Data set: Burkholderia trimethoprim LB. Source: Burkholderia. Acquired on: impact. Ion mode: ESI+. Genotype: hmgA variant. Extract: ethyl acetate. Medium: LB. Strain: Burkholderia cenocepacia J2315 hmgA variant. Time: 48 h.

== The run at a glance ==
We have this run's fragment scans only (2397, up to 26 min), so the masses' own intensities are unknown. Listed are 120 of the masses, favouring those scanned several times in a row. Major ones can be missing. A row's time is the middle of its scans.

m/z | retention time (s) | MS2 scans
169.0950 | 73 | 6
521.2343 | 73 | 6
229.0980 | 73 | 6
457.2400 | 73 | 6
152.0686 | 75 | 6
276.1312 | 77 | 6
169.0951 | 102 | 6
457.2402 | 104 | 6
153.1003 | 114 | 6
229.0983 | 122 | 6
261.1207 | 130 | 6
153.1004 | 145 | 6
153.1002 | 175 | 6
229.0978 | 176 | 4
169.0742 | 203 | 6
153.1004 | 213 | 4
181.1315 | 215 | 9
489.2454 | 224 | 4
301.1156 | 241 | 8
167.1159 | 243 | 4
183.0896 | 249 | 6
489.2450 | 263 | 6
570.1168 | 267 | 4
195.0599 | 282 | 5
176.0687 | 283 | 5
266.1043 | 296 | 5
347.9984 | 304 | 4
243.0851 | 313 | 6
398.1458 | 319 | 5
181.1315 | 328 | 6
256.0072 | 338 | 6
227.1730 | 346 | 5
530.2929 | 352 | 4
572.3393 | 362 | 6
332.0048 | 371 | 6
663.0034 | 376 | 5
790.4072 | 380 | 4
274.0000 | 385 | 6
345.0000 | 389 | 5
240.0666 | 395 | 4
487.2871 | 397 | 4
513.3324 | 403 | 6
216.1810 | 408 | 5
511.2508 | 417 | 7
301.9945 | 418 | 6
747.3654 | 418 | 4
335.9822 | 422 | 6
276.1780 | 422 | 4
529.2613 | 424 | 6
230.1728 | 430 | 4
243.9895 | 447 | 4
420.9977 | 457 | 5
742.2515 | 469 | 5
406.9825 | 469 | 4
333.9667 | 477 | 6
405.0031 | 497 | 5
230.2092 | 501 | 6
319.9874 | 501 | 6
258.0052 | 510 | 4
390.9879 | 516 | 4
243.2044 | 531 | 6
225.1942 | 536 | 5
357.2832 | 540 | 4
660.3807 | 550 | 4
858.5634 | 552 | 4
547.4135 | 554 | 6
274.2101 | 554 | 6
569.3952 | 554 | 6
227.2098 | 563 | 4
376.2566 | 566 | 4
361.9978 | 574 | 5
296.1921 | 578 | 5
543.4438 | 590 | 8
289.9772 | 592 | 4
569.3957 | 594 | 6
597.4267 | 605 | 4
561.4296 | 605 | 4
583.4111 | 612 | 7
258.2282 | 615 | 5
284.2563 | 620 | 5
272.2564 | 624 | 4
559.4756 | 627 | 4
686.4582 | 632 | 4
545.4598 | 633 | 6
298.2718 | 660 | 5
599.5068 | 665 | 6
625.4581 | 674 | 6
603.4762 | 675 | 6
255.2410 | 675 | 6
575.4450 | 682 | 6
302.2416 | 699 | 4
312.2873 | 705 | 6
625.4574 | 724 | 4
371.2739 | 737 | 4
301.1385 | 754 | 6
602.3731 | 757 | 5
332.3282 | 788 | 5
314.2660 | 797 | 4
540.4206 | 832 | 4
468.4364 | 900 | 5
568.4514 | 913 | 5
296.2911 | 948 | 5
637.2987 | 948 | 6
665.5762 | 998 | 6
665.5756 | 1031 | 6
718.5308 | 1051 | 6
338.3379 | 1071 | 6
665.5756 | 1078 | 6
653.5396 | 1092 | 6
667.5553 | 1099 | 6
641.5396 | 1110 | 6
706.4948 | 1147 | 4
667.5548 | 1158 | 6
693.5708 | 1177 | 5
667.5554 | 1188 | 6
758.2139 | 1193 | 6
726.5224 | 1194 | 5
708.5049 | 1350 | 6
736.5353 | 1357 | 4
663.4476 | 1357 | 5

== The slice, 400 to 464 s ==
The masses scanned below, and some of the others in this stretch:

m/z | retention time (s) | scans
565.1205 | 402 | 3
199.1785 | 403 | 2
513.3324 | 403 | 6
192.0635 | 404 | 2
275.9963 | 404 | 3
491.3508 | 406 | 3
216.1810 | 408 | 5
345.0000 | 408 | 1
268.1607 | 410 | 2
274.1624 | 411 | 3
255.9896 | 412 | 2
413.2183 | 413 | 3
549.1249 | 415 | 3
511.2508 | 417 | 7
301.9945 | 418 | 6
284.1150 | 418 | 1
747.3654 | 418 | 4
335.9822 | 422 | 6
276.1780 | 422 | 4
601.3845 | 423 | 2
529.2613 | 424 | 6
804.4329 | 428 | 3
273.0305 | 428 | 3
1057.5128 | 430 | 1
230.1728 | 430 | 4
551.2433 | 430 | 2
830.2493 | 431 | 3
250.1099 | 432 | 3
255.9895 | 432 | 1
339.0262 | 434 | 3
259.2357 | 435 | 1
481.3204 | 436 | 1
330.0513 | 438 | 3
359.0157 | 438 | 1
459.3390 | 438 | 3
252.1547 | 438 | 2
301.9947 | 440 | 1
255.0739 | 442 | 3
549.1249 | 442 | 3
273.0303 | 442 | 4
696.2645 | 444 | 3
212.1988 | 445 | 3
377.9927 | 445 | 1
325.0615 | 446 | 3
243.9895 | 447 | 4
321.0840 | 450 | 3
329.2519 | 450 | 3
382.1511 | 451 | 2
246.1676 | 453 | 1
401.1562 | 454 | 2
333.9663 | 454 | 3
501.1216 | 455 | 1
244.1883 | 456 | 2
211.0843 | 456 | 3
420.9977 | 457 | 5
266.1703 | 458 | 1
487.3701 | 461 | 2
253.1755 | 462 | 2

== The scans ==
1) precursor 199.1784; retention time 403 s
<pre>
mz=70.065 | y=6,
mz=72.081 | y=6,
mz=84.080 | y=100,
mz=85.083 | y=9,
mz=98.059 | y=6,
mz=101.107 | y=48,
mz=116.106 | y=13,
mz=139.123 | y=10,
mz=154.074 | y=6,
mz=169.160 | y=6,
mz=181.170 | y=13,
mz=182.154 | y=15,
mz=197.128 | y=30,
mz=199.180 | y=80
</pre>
The ion is C11H23N2O+.
Peaks: 70.065 = C4H8N+; 72.081 = C4H10N+; 84.080 = C5H10N+; 98.059 = C5H8NO+; 101.107 = C5H13N2+; 116.106 = C6H14NO+; 139.123 = C8H15N2+; 181.170 = C11H21N2+; 182.154 = C11H20NO+; 199.180 = C11H23N2O+ (precursor)

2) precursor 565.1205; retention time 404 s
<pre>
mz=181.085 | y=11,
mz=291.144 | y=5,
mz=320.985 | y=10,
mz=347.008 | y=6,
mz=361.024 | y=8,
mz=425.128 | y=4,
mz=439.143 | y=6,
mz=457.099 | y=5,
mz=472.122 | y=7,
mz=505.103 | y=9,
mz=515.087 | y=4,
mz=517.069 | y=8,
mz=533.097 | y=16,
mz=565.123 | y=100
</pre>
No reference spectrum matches. Formula: undetermined. Precursor loses CH4O to 533.097, C2H4O2 to 505.103.

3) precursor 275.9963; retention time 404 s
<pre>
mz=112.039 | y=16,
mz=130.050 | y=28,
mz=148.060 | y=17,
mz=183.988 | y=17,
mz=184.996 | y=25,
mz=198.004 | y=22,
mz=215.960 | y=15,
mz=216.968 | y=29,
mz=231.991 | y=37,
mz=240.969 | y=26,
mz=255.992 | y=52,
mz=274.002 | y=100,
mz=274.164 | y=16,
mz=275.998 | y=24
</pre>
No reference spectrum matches. Formula: undetermined. Precursor loses HF to 255.992.

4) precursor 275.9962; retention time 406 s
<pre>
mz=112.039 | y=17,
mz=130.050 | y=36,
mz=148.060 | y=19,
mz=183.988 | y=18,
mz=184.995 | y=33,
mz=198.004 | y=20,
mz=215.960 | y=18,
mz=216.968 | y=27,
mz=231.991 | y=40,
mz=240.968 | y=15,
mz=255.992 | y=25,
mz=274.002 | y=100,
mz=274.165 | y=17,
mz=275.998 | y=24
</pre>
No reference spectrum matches. Formula: undetermined. Precursor loses HF to 255.992.

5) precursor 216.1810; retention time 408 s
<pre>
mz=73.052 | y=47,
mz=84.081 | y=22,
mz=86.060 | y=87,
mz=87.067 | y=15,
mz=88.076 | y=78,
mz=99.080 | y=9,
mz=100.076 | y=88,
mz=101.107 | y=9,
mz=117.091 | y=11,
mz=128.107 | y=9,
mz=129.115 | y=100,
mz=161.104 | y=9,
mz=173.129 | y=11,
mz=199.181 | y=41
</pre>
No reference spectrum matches. Candidate ion formulas, none certain: C9H22N5O+ 0.40. Fragments with one fitting formula: 101.107 C5H13N2+.

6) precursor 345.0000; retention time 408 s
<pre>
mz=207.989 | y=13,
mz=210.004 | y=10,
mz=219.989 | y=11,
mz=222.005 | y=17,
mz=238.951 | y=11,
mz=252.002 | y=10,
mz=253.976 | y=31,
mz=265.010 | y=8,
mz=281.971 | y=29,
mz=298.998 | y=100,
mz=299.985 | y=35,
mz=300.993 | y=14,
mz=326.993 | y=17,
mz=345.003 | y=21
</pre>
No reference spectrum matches. Formula: undetermined. Precursor loses H2O to 326.993, CH2O2 to 298.998.

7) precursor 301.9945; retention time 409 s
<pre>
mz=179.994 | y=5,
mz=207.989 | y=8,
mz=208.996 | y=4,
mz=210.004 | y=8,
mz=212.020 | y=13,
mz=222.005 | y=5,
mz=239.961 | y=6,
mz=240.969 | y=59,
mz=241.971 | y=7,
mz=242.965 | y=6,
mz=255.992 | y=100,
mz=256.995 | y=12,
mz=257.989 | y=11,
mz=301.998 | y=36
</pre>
Reads as metal adduct ion.

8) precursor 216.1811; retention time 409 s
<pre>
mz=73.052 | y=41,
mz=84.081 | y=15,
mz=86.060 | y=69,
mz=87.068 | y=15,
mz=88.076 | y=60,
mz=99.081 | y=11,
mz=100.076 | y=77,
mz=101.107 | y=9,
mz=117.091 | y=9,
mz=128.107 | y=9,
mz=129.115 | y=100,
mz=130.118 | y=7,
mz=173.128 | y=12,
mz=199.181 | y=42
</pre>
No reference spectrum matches. Candidate ion formulas, none certain: C9H22N5O+ 0.38. Fragments with one fitting formula: 101.107 C5H13N2+.

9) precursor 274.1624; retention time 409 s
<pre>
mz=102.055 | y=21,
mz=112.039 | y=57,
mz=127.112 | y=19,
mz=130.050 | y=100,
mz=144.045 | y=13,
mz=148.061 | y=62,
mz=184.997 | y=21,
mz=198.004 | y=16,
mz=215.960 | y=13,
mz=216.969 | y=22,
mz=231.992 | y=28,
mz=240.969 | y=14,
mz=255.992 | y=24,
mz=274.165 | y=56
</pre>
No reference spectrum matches. Formula: undetermined.

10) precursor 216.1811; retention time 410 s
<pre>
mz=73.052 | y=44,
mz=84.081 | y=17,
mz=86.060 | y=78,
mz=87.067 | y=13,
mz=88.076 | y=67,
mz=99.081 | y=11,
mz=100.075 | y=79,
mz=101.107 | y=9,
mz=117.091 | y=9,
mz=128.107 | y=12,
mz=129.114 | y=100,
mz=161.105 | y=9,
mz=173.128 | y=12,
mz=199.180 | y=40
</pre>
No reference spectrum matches. Candidate ion formulas, none certain: C9H22N5O+ 0.45. Fragments with one fitting formula: 101.107 C5H13N2+.

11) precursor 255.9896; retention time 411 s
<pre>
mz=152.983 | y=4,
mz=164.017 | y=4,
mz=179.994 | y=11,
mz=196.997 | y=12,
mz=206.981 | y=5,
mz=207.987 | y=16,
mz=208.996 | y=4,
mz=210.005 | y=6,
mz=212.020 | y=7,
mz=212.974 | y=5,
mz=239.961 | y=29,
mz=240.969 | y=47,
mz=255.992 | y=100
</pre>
Likely calcium adduct ion: CaC3H10N3O6S+.

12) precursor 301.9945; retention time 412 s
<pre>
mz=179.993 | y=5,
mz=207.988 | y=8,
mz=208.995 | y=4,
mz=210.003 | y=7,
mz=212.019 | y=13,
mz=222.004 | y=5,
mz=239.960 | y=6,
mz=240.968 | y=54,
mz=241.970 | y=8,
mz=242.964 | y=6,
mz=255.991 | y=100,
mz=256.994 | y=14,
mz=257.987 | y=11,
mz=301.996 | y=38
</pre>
Reads as metal adduct ion.

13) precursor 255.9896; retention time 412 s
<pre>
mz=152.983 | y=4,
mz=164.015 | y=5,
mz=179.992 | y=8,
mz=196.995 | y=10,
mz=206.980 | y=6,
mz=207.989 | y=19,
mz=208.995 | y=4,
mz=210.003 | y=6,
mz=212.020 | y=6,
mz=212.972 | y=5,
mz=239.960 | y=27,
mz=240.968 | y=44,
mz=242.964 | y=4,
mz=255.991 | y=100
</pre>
Likely calcium adduct ion: CaC3H10N3O6S+.

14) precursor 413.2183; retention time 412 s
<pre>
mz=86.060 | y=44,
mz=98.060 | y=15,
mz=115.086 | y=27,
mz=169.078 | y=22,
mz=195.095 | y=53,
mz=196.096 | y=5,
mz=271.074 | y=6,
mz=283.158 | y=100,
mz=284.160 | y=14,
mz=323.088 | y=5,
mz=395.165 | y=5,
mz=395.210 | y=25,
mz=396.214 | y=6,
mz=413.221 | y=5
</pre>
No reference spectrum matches. Candidate ion formulas, none certain: C19H33N4O4S+ 0.38. Precursor loses H2O to 395.210. Fragments with one fitting formula: 115.086 C5H11N2O+, 86.060 C4H8NO+.

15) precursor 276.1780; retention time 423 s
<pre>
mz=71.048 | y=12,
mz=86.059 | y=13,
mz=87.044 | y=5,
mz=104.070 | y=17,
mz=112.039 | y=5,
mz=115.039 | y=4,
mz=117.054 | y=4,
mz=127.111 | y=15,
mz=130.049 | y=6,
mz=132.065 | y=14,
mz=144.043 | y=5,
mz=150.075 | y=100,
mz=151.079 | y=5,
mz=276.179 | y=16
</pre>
Ion formula probably C13H26NO5+.
Peaks: 71.048 = C4H7O+; 86.059 = C4H8NO+; 87.044 = C4H7O2+; 104.070 = C4H10NO2+; 112.039 = C5H6NO2+; 127.111 = C8H15O+; 130.049 = C5H8NO3+; 132.065 = C5H10NO3+; 150.075 = C5H12NO4+; 276.179 = C13H26NO5+ (precursor)

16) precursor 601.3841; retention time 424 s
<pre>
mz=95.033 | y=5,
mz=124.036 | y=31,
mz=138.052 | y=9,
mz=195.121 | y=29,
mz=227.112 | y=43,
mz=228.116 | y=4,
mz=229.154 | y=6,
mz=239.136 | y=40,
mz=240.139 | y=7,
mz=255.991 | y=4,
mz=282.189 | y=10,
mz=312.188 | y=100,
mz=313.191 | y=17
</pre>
Ion formula probably C26H54N6NaO8+.
Peaks: 124.036 = C4H7NNaO2+; 138.052 = C5H9NNaO2+; 195.121 = C7H16N4NaO+; 229.154 = C11H21N2O3+

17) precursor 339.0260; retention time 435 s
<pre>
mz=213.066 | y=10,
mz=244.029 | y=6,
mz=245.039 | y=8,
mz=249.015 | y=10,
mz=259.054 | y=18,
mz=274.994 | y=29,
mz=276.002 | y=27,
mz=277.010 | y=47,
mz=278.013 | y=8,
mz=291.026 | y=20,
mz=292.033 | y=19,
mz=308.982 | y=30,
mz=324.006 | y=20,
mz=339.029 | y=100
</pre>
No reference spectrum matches. Candidate ion formulas, none certain: C13H11N2O7S+ 0.35. Precursor loses CH4S to 291.026.

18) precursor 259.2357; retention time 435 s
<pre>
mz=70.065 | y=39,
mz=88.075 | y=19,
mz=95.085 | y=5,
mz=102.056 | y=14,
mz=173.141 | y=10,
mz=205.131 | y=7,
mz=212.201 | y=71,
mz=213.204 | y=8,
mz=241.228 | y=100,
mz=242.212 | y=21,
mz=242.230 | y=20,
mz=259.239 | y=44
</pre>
Likely formula C14H30N2O2 ([M+H]+, ion C14H31N2O2+).
Peaks: 70.065 = C4H8N+; 88.075 = C4H10NO+; 95.085 = C7H11+; 102.056 = C4H8NO2+; 212.201 = C13H26NO+; 241.228 = C14H29N2O+; 242.212 = C14H28NO2+; 259.239 = C14H31N2O2+ (precursor)

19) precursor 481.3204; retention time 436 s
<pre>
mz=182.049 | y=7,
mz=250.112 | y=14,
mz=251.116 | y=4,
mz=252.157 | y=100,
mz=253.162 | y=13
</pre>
The ion is C24H46N2NaO6+. Another ion of the same compound would help confirm this.
Peaks: 252.157 = C12H23NNaO3+

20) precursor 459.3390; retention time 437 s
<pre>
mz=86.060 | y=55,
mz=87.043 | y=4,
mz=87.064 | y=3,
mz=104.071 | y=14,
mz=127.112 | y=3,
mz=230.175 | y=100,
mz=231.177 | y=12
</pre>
The ion is C24H47N2O6+. Likely class: Carboxylic acids and derivatives.
Peaks: 86.060 = C4H8NO+; 104.071 = C4H10NO2+; 230.175 = C12H24NO3+

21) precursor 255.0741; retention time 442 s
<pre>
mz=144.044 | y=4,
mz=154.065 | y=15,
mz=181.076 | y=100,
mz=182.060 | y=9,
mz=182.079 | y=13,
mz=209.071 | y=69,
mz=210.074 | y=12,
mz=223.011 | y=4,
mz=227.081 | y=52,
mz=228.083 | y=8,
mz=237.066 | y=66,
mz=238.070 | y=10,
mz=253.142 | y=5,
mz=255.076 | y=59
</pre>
Likely formula C14H10N2O3 ([M+H]+, ion C14H11N2O3+).
Peaks: 154.065 = C11H8N+; 181.076 = C12H9N2+; 182.060 = C12H8NO+; 209.071 = C13H9N2O+; 227.081 = C13H11N2O2+; 237.066 = C14H9N2O2+; 255.076 = C14H11N2O3+ (precursor)
Ranked candidates for C14H10N2O3 [M+H]+: 9H-Pyrido(3,4-b)indole-3-carboxylic acid, 1-acetyl-, CC(=O)c1nc(C(=O)O)cc2c1[nH]c1ccccc12 (15%); O=C(O)c1cc2c([nH]c3ccccc32)c(C=CO)n1 (in silico) (10%); none of these (75%)

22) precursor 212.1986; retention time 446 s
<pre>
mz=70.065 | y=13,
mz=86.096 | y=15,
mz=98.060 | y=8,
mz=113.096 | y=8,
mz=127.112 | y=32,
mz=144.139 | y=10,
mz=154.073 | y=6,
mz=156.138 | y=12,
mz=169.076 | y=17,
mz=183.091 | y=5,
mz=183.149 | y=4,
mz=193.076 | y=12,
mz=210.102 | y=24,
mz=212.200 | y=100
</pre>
The ion is C13H26NO+.
Peaks: 70.065 = C4H8N+; 86.096 = C5H12N+; 98.060 = C5H8NO+; 113.096 = C7H13O+; 127.112 = C8H15O+; 144.139 = C8H18NO+; 156.138 = C9H18NO+; 212.200 = C13H26NO+ (precursor)

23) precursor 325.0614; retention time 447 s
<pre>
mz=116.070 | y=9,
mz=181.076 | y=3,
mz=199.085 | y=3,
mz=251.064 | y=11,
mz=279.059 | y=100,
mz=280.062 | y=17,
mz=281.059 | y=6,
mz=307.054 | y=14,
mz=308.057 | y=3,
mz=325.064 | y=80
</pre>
Likely formula C17H12N2O3S ([M+H]+, ion C17H13N2O3S+).
Peaks: 251.064 = C15H11N2S+; 279.059 = C16H11N2OS+; 307.054 = C17H11N2O2S+; 325.064 = C17H13N2O3S+ (precursor)

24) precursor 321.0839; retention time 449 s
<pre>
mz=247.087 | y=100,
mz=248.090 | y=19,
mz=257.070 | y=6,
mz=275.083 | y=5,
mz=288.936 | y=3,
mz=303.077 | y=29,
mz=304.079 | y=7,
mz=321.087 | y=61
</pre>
Likely formula C18H12N2O4 ([M+H]+, ion C18H13N2O4+).
Peaks: 247.087 = C16H11N2O+; 257.070 = C17H9N2O+; 275.083 = C17H11N2O2+; 303.077 = C18H11N2O3+; 321.087 = C18H13N2O4+ (precursor)

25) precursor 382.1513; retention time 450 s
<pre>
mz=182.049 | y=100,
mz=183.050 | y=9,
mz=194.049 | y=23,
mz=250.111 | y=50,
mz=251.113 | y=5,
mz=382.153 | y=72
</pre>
[M+H]+ of C16H23N5O4S, probably CSc1nc(NCC=C(C)C)c2ncn(C3OC(CO)C(O)C3O)c2n1. Likely class: Purine nucleosides.
Peaks: 182.049 = C6H8N5S+; 194.049 = C7H8N5S+; 250.111 = C11H16N5S+ (*n1cnc2c(NCC=C(C)C)nc(SC)nc21); 382.153 = C16H24N5O4S+ (precursor)
Ranked candidates for C16H23N5O4S [M+H]+: CSc1nc(NCC=C(C)C)c2ncn(C3OC(CO)C(O)C3O)c2n1 (77%); none of these (23%)

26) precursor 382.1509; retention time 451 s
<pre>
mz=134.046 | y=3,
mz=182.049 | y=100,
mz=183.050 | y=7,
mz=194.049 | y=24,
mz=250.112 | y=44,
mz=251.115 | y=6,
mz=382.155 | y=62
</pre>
[M+H]+ of C16H23N5O4S, probably CSc1nc(NCC=C(C)C)c2ncn(C3OC(CO)C(O)C3O)c2n1. Likely class: Purine nucleosides.
Peaks: 182.049 = C6H8N5S+; 194.049 = C7H8N5S+; 250.112 = C11H16N5S+ (*n1cnc2c(NCC=C(C)C)nc(SC)nc21); 382.155 = C16H24N5O4S+ (precursor)
Ranked candidates for C16H23N5O4S [M+H]+: CSc1nc(NCC=C(C)C)c2ncn(C3OC(CO)C(O)C3O)c2n1 (77%); none of these (23%)

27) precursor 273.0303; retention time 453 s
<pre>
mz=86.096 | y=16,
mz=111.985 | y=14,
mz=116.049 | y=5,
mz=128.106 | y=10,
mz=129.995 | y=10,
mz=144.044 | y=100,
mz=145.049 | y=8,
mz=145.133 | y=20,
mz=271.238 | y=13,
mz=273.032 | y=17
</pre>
[M+H]+ of C13H8N2O3S, probably Indolokine A5, O=C(O)c1csc(C(=O)c2c[nH]c3ccccc23)n1. Likely class: Indoles and derivatives.
Peaks: 111.985 = C4H2NOS+; 116.049 = C8H6N+ (*c1c[nH]c2ccccc12); 129.995 = C4H4NO2S+ (*c1nc(C(=O)O)cs1); 144.044 = C9H6NO+ (*C(=O)c1c[nH]c2ccccc12); 273.032 = C13H9N2O3S+ (precursor)
Ranked candidates for C13H8N2O3S [M+H]+: Indolokine A5, O=C(O)c1csc(C(=O)c2c[nH]c3ccccc23)n1 (72%); 1H-indole-3-carbonyl 1,3-thiazole-4-carboxylate, O=C(OC(=O)c1c[nH]c2ccccc12)c1cscn1 (3%); none of these (25%)

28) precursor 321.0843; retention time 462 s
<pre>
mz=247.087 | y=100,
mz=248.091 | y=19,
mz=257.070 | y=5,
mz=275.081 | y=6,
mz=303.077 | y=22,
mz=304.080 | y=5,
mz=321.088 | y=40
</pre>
Likely formula C18H12N2O4 ([M+H]+, ion C18H13N2O4+).
Peaks: 247.087 = C16H11N2O+; 257.070 = C17H9N2O+; 275.081 = C17H11N2O2+; 303.077 = C18H11N2O3+; 321.088 = C18H13N2O4+ (precursor)

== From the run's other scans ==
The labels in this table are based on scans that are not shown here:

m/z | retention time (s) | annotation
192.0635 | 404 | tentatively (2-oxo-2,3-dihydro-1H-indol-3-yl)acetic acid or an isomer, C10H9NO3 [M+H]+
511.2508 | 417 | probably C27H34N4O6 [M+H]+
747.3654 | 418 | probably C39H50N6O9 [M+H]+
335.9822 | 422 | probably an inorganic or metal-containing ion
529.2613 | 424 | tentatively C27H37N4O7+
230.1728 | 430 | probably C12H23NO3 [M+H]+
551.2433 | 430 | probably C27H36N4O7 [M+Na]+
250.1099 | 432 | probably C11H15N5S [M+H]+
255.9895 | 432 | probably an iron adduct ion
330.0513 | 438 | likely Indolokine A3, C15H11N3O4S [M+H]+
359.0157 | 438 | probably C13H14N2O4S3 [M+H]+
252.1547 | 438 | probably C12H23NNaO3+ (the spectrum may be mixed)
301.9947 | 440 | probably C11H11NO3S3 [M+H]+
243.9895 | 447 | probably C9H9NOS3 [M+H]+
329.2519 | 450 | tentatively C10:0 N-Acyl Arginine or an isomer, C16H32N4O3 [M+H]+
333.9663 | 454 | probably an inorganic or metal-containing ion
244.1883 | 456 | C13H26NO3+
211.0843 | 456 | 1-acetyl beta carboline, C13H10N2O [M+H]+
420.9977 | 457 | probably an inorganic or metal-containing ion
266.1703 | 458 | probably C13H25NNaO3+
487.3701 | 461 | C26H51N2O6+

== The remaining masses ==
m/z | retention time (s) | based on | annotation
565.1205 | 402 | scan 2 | unknown
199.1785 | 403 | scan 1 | C11H23N2O+
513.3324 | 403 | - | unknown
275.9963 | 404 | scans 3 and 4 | unknown
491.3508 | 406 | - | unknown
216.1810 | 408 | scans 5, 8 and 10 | unknown
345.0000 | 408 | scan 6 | unknown
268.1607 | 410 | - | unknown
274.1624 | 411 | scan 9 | unknown
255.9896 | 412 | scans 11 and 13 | probably a calcium adduct ion
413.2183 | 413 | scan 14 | unknown
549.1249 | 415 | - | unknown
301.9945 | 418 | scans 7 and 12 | probably a metal adduct ion
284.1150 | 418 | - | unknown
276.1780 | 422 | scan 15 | tentatively C13H26NO5+
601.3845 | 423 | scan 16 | tentatively C26H54N6NaO8+
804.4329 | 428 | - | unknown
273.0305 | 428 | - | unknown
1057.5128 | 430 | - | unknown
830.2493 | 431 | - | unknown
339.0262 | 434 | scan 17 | unknown
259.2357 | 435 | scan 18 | probably C14H30N2O2 [M+H]+
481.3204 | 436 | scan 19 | probably C24H46N2NaO6+
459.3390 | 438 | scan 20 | C24H47N2O6+
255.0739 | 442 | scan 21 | probably C14H10N2O3 [M+H]+
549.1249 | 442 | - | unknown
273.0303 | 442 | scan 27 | likely Indolokine A5, C13H8N2O3S [M+H]+
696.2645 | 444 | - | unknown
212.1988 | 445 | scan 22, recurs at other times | C13H26NO+ (perhaps background, or a peak's tail)
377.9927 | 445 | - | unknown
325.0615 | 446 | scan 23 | probably C17H12N2O3S [M+H]+
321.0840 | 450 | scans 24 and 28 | probably C18H12N2O4 [M+H]+
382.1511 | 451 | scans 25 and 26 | likely CSc1nc(NCC=C(C)C)c2ncn(C3OC(CO)C(O)C3O)c2n1, C16H23N5O4S [M+H]+
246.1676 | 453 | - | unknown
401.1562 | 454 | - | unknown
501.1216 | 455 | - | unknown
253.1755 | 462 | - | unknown